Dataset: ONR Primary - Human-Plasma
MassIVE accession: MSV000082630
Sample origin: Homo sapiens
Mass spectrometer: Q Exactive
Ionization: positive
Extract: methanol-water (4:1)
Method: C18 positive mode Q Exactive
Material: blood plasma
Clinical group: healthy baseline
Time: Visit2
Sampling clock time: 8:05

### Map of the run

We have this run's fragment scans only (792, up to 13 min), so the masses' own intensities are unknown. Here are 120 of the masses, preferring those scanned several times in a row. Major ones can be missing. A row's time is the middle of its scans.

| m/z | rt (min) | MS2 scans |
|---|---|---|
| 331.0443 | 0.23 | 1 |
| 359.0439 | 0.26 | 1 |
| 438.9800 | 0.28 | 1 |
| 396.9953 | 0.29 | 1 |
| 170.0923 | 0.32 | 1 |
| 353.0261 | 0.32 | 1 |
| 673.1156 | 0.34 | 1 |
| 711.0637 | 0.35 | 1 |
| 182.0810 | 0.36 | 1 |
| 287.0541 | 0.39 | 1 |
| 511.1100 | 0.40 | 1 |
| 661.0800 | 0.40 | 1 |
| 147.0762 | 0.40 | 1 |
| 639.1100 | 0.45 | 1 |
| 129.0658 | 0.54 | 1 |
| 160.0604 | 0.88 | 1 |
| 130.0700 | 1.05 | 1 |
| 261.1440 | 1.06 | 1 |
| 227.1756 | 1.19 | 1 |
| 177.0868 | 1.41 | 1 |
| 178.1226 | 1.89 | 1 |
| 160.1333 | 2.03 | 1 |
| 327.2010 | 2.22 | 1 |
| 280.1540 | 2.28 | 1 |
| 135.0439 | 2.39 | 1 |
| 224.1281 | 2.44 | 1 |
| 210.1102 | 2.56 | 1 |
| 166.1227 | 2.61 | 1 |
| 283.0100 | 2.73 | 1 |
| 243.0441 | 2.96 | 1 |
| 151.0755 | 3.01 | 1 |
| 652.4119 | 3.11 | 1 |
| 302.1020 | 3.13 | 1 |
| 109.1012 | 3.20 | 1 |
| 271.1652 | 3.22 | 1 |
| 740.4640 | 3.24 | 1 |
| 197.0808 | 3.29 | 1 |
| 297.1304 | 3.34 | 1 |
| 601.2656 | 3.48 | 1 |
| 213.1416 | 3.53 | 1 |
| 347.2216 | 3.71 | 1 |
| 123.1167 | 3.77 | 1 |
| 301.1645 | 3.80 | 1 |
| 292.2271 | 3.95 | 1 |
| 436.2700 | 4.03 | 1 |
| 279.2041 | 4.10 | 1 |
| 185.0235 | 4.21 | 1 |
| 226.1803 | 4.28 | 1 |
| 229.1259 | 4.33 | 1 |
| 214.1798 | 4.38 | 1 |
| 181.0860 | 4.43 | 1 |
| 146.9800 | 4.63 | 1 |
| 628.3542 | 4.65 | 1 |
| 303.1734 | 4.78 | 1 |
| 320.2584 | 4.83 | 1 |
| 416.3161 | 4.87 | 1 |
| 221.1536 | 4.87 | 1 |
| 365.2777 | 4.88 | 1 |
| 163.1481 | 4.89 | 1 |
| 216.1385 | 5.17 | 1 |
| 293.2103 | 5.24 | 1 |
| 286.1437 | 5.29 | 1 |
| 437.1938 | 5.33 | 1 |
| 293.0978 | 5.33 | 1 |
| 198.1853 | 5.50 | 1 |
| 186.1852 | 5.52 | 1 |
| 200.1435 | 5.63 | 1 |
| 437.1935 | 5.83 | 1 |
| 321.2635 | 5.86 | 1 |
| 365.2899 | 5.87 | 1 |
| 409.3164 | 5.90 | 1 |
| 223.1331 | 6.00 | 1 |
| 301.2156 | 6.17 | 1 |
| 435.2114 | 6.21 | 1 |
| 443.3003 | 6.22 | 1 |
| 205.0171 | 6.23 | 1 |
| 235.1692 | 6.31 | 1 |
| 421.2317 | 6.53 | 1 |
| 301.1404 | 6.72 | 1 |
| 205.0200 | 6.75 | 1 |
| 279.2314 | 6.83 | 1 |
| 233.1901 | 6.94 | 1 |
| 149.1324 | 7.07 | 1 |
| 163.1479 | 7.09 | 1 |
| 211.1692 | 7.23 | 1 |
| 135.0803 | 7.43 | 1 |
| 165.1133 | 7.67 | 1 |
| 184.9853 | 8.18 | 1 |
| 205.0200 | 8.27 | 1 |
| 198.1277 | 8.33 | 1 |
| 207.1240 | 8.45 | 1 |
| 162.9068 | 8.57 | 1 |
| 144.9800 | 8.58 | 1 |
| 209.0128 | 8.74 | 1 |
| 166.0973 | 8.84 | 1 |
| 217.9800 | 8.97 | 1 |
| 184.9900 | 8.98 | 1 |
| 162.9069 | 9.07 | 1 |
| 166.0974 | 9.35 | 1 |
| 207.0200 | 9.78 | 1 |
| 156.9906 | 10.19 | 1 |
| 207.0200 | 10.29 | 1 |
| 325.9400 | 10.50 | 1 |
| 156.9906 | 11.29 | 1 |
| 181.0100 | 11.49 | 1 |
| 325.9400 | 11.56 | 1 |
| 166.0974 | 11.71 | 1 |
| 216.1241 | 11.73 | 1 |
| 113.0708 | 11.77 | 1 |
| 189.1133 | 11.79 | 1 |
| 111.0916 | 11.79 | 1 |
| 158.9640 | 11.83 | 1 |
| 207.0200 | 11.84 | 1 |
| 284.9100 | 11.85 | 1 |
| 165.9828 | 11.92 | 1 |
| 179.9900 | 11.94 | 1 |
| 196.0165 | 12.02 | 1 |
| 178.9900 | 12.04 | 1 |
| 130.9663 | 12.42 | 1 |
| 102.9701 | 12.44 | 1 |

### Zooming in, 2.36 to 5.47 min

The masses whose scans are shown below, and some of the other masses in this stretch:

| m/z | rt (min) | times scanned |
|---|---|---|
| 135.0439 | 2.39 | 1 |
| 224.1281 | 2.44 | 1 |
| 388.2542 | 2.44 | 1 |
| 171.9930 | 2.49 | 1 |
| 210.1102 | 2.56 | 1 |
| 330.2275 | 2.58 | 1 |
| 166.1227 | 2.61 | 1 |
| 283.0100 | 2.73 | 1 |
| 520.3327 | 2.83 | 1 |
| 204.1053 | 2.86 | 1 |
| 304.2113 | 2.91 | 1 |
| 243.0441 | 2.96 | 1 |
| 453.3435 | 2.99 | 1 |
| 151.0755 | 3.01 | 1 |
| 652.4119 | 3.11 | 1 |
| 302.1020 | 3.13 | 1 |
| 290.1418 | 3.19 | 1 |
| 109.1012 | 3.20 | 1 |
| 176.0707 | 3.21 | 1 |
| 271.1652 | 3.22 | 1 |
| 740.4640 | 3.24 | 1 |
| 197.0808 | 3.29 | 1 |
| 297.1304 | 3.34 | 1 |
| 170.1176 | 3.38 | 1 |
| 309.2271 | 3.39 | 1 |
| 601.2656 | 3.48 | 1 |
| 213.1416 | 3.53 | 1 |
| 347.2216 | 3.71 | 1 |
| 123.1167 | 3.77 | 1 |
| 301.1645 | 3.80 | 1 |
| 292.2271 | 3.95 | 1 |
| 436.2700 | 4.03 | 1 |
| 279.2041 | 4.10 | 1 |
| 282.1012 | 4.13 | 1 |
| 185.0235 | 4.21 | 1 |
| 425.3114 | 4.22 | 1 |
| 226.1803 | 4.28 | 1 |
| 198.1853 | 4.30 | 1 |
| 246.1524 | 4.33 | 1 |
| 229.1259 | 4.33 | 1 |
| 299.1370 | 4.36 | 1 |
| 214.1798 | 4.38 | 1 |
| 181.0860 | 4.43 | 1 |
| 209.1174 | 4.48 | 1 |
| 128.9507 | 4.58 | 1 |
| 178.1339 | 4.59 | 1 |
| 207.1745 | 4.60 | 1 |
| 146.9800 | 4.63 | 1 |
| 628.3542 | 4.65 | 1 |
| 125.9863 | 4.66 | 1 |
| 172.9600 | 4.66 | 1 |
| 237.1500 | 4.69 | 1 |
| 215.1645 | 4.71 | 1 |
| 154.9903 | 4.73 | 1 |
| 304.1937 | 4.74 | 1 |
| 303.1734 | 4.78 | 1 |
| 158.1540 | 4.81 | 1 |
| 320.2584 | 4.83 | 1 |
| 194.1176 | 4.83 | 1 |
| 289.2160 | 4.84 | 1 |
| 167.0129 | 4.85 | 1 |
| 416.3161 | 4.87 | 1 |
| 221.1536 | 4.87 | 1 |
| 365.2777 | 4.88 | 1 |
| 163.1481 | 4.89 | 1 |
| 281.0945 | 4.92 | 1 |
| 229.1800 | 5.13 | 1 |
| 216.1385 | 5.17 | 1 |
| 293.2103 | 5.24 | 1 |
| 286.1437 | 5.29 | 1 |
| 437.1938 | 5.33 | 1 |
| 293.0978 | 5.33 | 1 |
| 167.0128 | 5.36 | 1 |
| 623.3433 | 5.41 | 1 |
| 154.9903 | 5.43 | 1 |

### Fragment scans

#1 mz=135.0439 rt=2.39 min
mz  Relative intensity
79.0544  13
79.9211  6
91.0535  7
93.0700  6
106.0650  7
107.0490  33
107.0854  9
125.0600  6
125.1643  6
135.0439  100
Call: Composition C8H7O2+; not identified further.
Peak assignments: 79.0544 C6H7+ loss of C2O2 | 91.0535 C7H7+ loss of CO2 | 107.0490 C7H7O+ loss of CO | 135.0439 precursor

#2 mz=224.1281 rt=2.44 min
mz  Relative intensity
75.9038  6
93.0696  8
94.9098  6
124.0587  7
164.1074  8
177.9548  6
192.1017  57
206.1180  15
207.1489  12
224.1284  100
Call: Composition C12H18NO3+; not identified further.
Peak assignments: 93.0696 C7H9+ loss of C5H9NO3 | 164.1074 C10H14NO+ loss of C2H4O2 | 192.1017 C11H14NO2+ loss of CH4O | 206.1180 C12H16NO2+ loss of H2O | 224.1284 precursor

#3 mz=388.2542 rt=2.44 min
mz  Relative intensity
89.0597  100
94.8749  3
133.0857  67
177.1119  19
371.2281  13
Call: [M+NH4]+ of C16H34O9: Octaethylene glycol, OCCOCCOCCOCCOCCOCCOCCOCCO. Class: Organooxygen compounds.
Peak assignments: 89.0597 C4H9O2+ | 133.0857 C6H13O3+ | 177.1119 C8H17O4+ | 371.2281 C16H35O9+ loss of NH3
Possible structures for C16H34O9 [M+NH4]+ (probability): Octaethylene glycol, OCCOCCOCCOCCOCCOCCOCCOCCO: 0.91 | other: 0.09

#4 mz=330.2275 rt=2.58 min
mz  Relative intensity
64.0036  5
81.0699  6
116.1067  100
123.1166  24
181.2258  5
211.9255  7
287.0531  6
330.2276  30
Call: Ion C17H32NO5+, likely [M+H]+ of C17H31NO5; structure open. Class: Fatty Acyls.
Peak assignments: 81.0699 C6H9+ | 116.1067 C6H14NO+ | 123.1166 C9H15+ | 330.2276 precursor
Possible structures for C17H31NO5 [M+H]+ (probability): COCCN1C(C)(C)CC(OC(=O)CCCC(=O)O)CC1(C)C (in silico): 0.09 | COCCN1C(C)(C)CC(OC(=O)CCC(=O)OC)CC1(C)C (in silico): 0.06 | other: 0.85

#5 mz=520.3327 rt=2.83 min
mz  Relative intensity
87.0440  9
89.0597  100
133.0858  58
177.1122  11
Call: C22H46O12, seen as [M+NH4]+. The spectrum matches undecaethylene glycol, OCCOCCOCCOCCOCCOCCOCCOCCOCCOCCOCCO (MSI level 2). Compound class: Organooxygen compounds.
Peak assignments: 87.0440 C4H7O2+ | 89.0597 C4H9O2+ | 133.0858 C6H13O3+ | 177.1122 C8H17O4+

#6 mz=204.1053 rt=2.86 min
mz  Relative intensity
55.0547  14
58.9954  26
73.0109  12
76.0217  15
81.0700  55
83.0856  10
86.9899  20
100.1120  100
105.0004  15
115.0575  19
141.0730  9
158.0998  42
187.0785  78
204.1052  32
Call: Composition C9H18NO2S+; not identified further. Class: Carboxylic acids and derivatives.
Peak assignments: 55.0547 C4H7+ loss of C5H11NO2S | 58.9954 C2H3S+ loss of C7H15NO2 | 73.0109 C3H5S+ loss of C6H13NO2 | 76.0217 C2H6NS+ loss of C7H12O2 | 81.0700 C6H9+ loss of C3H9NO2S | 83.0856 C6H11+ loss of C3H7NO2S | 86.9899 C3H3OS+ loss of C6H15NO | 100.1120 C6H14N+ loss of C3H4O2S | 105.0004 C3H5O2S+ loss of C6H13N | 115.0575 C6H11S+ loss of C3H7NO2 | 141.0730 C8H13S+ loss of CH5NO2 | 158.0998 C8H16NS+ loss of CH2O2 | 187.0785 C9H15O2S+ loss of NH3 | 204.1052 precursor

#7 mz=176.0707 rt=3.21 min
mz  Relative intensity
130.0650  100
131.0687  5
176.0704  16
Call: Ion C10H10NO2+, likely [M+H]+ of C10H9NO2; structure open.
Peak assignments: 130.0650 C9H8N+ loss of CH2O2 | 176.0704 precursor
Possible structures for C10H9NO2 [M+H]+ (probability): Indole-3-acetic acid, O=C(O)Cc1c[nH]c2ccccc12: 0.27 | other: 0.73

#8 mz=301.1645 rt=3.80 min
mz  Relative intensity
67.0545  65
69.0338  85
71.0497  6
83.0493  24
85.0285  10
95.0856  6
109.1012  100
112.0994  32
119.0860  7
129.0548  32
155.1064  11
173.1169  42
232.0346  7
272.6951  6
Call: Composition C15H25O6+; not identified further.
Peak assignments: 67.0545 C5H7+ | 69.0338 C4H5O+ | 71.0497 C4H7O+ | 83.0493 C5H7O+ | 85.0285 C4H5O2+ | 95.0856 C7H11+ | 109.1012 C8H13+ loss of C7H12O6 | 119.0860 C9H11+ loss of C6H14O6 | 129.0548 C6H9O3+ loss of C9H16O3 | 155.1064 C9H15O2+ loss of C6H10O4 | 173.1169 C9H17O3+ loss of C6H8O3

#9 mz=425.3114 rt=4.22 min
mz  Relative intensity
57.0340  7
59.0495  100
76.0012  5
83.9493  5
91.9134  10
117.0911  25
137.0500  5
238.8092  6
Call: [M+H]+ of C21H44O8: PPG (7), CC(O)COC(C)COC(C)COC(C)COC(C)COC(C)COC(C)CO. Class: Organooxygen compounds.
Peak assignments: 57.0340 C3H5O+ | 59.0495 C3H7O+ | 117.0911 C6H13O2+
Possible structures for C21H44O8 [M+H]+ (probability): PPG (7), CC(O)COC(C)COC(C)COC(C)COC(C)COC(C)COC(C)CO: 0.95 | other: 0.05

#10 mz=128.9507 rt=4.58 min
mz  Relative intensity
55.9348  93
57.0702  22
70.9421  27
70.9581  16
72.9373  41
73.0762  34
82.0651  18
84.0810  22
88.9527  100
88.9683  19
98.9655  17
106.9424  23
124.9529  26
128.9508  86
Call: Likely inorganic or metal-containing ion.

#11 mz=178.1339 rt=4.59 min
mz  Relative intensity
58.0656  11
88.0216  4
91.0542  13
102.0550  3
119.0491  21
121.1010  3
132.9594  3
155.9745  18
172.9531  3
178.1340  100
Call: Ion formula probably C10H16N3+. This spectrum alone may not be enough to confirm it.

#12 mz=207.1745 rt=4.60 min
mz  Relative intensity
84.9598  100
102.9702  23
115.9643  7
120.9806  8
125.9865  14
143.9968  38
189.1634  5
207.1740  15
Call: Ion formula probably C14H23O+. A better scan would help confirm this. Much of the strong signal is not assigned to this ion.

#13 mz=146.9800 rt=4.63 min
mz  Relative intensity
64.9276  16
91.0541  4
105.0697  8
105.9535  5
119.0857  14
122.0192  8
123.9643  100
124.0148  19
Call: Likely inorganic or metal-containing ion. A better scan would help confirm this.

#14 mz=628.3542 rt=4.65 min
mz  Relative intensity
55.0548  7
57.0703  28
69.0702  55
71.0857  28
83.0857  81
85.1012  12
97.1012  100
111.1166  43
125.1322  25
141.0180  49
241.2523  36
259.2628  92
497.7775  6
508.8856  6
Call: Ion C28H54NO14+, likely [M+NH4]+ of C28H50O14; structure open. Class: Fatty Acyls.
Peak assignments: 55.0548 C4H7+ | 57.0703 C4H9+ | 69.0702 C5H9+ | 71.0857 C5H11+ | 83.0857 C6H11+ | 85.1012 C6H13+ | 97.1012 C7H13+ | 111.1166 C8H15+ | 125.1322 C9H17+ | 141.0180 C6H5O4+ | 241.2523 C16H33O+ | 259.2628 C16H35O2+

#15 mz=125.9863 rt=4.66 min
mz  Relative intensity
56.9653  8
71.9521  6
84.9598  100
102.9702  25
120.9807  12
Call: Reads as calcium adduct ion (CaC3H4NO2+).

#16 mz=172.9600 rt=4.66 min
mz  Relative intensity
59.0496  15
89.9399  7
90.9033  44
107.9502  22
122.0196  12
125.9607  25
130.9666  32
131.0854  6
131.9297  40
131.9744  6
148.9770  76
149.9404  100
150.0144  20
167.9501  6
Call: Likely inorganic or metal-containing ion.

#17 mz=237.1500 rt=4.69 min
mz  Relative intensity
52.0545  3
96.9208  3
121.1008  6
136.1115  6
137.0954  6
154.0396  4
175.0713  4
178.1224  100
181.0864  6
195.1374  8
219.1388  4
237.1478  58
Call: Low-mass fragments fit 121.1008 C9H13+.

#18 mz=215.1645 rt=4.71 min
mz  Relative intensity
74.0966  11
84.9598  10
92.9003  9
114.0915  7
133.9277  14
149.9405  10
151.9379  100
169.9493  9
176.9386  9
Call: Likely inorganic or metal-containing ion.

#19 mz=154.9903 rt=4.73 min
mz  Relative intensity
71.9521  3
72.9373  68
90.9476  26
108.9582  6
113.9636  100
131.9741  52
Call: Likely inorganic or metal-containing ion.

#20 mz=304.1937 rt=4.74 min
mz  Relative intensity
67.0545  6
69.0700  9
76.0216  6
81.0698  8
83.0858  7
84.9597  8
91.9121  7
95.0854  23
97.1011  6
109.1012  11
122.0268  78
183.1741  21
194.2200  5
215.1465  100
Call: Ion C15H30NO3S+, likely [M+H]+ of C15H29NO3S; structure open.
Peak assignments: 67.0545 C5H7+ | 69.0700 C5H9+ | 76.0216 C2H6NS+ | 81.0698 C6H9+ | 83.0858 C6H11+ | 95.0854 C7H11+ | 97.1011 C7H13+ | 109.1012 C8H13+ loss of C7H17NO3S | 122.0268 C3H8NO2S+ loss of C12H22O | 183.1741 C12H23O+ loss of C3H7NO2S | 215.1465 C12H23OS+ loss of C3H7NO2
Possible structures for C15H29NO3S [M+H]+ (probability): 2-(dodecanoylamino)-3-sulfanylpropanoic acid, CCCCCCCCCCCC(=O)NC(CS)C(=O)O: 0.49 | other: 0.51

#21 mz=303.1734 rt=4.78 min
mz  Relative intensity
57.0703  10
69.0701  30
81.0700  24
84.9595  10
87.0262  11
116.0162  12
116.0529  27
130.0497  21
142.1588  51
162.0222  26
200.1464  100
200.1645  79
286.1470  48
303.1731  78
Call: Likely 2-[(2-octyl-1,3-thiazolidine-4-carbonyl)amino]acetic acid, CCCCCCCCC1NC(C(=O)NCC(=O)O)CS1 or a close isomer (C14H26N2O3S, [M+H]+). Class: Carboxylic acids and derivatives.
Peak assignments: 57.0703 C4H9+ | 69.0701 C5H9+ | 81.0700 C6H9+ | 87.0262 C4H7S+ | 116.0162 C4H6NOS+ loss of C10H21NO2 | 116.0529 C5H10NS+ loss of C9H17NO3 | 130.0497 C5H8NO3+ loss of C9H19NS | 142.1588 C9H20N+ loss of C5H7NO3S | 162.0222 C5H8NO3S+ loss of C9H19N | 200.1464 C11H22NS+ loss of C3H5NO3 | 200.1645 C11H22NO2+ loss of C3H5NOS | 286.1470 C14H24NO3S+ loss of NH3 | 303.1731 precursor

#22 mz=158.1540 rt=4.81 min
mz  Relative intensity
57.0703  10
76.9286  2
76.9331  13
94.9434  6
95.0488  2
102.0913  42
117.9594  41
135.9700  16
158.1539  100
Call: Ion C9H20NO+, likely [M+H]+ of C9H19NO; structure open.

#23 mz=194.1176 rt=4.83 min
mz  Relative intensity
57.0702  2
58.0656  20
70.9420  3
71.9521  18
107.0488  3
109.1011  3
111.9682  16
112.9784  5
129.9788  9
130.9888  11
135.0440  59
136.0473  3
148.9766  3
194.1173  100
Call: Ion C11H16NO2+, likely [M]+ of C11H16NO2; structure open.
Peak assignments: 58.0656 C3H8N+ loss of C8H8O2 | 107.0488 C7H7O+ loss of C4H9NO | 109.1011 C8H13+ loss of C3H3NO2 | 135.0440 C8H7O2+ loss of C3H9N | 194.1173 precursor
Possible structures for C11H16NO2 [M]+ (probability): (4-carboxyphenyl)methyl-trimethylazanium, C[N+](C)(C)Cc1ccc(C(=O)O)cc1: 0.48 | (3-carboxyphenyl)methyl-trimethylazanium, C[N+](C)(C)Cc1cccc(C(=O)O)c1: 0.03 | other: 0.49

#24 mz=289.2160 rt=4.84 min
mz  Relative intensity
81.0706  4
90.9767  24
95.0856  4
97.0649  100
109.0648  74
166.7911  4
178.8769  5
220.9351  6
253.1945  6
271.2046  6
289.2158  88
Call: Likely Testosterone, CC12CCC(=O)C=C1CCC1C2CCC2(C)C(O)CCC12 (C19H28O2, [M+H]+). Class: Steroids and steroid derivatives.
Peak assignments: 95.0856 C7H11+ loss of C12H18O2 | 97.0649 C6H9O+ loss of C13H20O | 109.0648 C7H9O+ loss of C12H20O | 253.1945 C19H25+ loss of 2 H2O | 271.2046 C19H27O+ loss of H2O | 289.2158 precursor
Possible structures for C19H28O2 [M+H]+ (probability): Testosterone, CC12CCC(=O)C=C1CCC1C2CCC2(C)C(O)CCC12: 0.73 | CC12CCC(=O)C=C1CCC1C3CCCC3(CO)CCC12: 0.04 | Benorterone, CC12CCC(=O)C=C1CC1C2CCC2(C)C1CCC2(C)O: 0.03 | other: 0.20

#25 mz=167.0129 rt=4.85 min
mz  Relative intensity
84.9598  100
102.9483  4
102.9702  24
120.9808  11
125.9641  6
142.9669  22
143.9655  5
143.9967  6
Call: Likely inorganic or metal-containing ion.

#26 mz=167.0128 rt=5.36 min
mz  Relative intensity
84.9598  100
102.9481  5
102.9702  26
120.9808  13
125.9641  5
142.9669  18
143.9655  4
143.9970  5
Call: Likely inorganic or metal-containing ion.

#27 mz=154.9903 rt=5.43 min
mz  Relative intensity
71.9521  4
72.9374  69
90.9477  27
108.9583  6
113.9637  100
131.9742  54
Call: Likely inorganic or metal-containing ion.

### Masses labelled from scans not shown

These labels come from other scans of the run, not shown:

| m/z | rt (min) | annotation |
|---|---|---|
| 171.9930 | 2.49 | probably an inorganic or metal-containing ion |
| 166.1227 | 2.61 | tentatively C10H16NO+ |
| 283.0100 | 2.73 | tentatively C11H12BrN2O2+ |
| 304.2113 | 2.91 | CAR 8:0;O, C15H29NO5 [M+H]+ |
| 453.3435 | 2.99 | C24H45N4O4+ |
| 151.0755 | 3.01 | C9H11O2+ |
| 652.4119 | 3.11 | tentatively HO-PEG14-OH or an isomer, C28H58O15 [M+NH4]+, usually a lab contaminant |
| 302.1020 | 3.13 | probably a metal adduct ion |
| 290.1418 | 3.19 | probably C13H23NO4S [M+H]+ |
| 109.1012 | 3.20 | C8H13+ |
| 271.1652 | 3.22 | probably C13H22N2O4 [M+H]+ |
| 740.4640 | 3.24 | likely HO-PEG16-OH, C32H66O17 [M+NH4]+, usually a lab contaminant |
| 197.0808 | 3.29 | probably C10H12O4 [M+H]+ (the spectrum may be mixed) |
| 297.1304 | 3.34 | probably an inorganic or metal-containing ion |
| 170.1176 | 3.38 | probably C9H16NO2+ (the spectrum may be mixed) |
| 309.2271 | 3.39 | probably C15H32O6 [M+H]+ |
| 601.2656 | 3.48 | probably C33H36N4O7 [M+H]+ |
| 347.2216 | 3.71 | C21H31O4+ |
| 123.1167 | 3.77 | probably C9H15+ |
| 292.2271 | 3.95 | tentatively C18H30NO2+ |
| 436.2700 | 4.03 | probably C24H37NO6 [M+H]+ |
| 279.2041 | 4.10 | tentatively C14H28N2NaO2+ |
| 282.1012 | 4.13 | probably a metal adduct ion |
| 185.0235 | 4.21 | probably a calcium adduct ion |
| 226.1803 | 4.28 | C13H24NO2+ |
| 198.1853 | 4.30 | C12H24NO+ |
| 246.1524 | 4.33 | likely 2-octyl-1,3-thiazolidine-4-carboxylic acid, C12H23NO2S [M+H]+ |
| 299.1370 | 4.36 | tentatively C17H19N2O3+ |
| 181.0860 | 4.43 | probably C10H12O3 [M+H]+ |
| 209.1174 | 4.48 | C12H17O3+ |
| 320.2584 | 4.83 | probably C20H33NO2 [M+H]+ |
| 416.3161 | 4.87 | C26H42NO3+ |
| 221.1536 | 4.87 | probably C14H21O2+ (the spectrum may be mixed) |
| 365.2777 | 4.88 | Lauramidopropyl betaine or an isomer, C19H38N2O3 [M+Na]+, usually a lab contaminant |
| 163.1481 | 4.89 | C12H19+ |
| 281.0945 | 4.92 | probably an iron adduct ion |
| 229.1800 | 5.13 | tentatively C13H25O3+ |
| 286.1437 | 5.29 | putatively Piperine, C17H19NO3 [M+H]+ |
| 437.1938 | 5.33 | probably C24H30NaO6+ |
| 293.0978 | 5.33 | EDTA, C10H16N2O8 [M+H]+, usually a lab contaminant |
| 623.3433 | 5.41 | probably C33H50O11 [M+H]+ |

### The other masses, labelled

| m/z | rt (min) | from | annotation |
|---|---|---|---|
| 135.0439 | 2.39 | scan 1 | C8H7O2+ |
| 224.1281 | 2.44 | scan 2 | C12H18NO3+ |
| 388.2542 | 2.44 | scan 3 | Octaethylene glycol, C16H34O9 [M+NH4]+, usually a lab contaminant |
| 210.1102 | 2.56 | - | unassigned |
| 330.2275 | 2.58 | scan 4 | probably C17H31NO5 [M+H]+ |
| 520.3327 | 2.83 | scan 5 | putatively undecaethylene glycol, C22H46O12 [M+NH4]+, usually a lab contaminant |
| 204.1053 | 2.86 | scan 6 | C9H18NO2S+ |
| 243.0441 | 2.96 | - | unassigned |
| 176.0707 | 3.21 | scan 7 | probably C10H9NO2 [M+H]+ |
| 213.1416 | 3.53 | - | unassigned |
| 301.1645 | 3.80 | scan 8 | C15H25O6+ |
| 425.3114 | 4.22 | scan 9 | PPG (7), C21H44O8 [M+H]+, usually a lab contaminant |
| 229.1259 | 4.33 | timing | probably [M+H-NH3]+ of the molecule that gives 246.1524 (likely 2-octyl-1,3-thiazolidine-4-carboxylic acid) |
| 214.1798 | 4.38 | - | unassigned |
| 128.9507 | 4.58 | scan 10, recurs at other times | probably an inorganic or metal-containing ion (perhaps background, or a peak's tail) |
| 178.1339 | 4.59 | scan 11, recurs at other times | tentatively C10H16N3+ (perhaps background, or a peak's tail) |
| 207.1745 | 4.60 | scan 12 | tentatively C14H23O+ (the spectrum may be mixed) |
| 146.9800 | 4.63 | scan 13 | probably an inorganic or metal-containing ion |
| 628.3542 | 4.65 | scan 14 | probably C28H50O14 [M+NH4]+ |
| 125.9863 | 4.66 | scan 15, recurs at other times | probably a calcium adduct ion (perhaps background, or a peak's tail) |
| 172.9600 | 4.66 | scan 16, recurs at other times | probably an inorganic or metal-containing ion (perhaps background, or a peak's tail) |
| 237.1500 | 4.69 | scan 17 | unassigned |
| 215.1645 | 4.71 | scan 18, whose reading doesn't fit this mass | unassigned |
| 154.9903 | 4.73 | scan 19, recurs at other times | probably an inorganic or metal-containing ion (perhaps background, or a peak's tail) |
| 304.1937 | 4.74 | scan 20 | probably C15H29NO3S [M+H]+ |
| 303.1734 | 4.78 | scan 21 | likely 2-[(2-octyl-1,3-thiazolidine-4-carbonyl)amino]acetic acid or an isomer, C14H26N2O3S [M+H]+ |
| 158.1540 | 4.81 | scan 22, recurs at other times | probably C9H19NO [M+H]+ (perhaps background, or a peak's tail) |
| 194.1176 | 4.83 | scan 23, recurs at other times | probably C11H16NO2 [M]+ (perhaps background, or a peak's tail) |
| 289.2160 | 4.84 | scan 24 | likely Testosterone, C19H28O2 [M+H]+ |
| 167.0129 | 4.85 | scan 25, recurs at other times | probably an inorganic or metal-containing ion (perhaps background, or a peak's tail) |
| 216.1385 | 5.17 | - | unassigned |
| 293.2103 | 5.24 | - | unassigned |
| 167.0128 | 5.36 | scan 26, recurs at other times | probably an inorganic or metal-containing ion (perhaps background, or a peak's tail) |
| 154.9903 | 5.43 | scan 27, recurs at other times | probably an inorganic or metal-containing ion (perhaps background, or a peak's tail) |

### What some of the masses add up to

- At 4.33 min, 2 masses probably come from one molecule, likely 2-octyl-1,3-thiazolidine-4-carboxylic acid (C12H23NO2S): 246.1524 [M+H]+ and 229.1259 [M+H-NH3]+.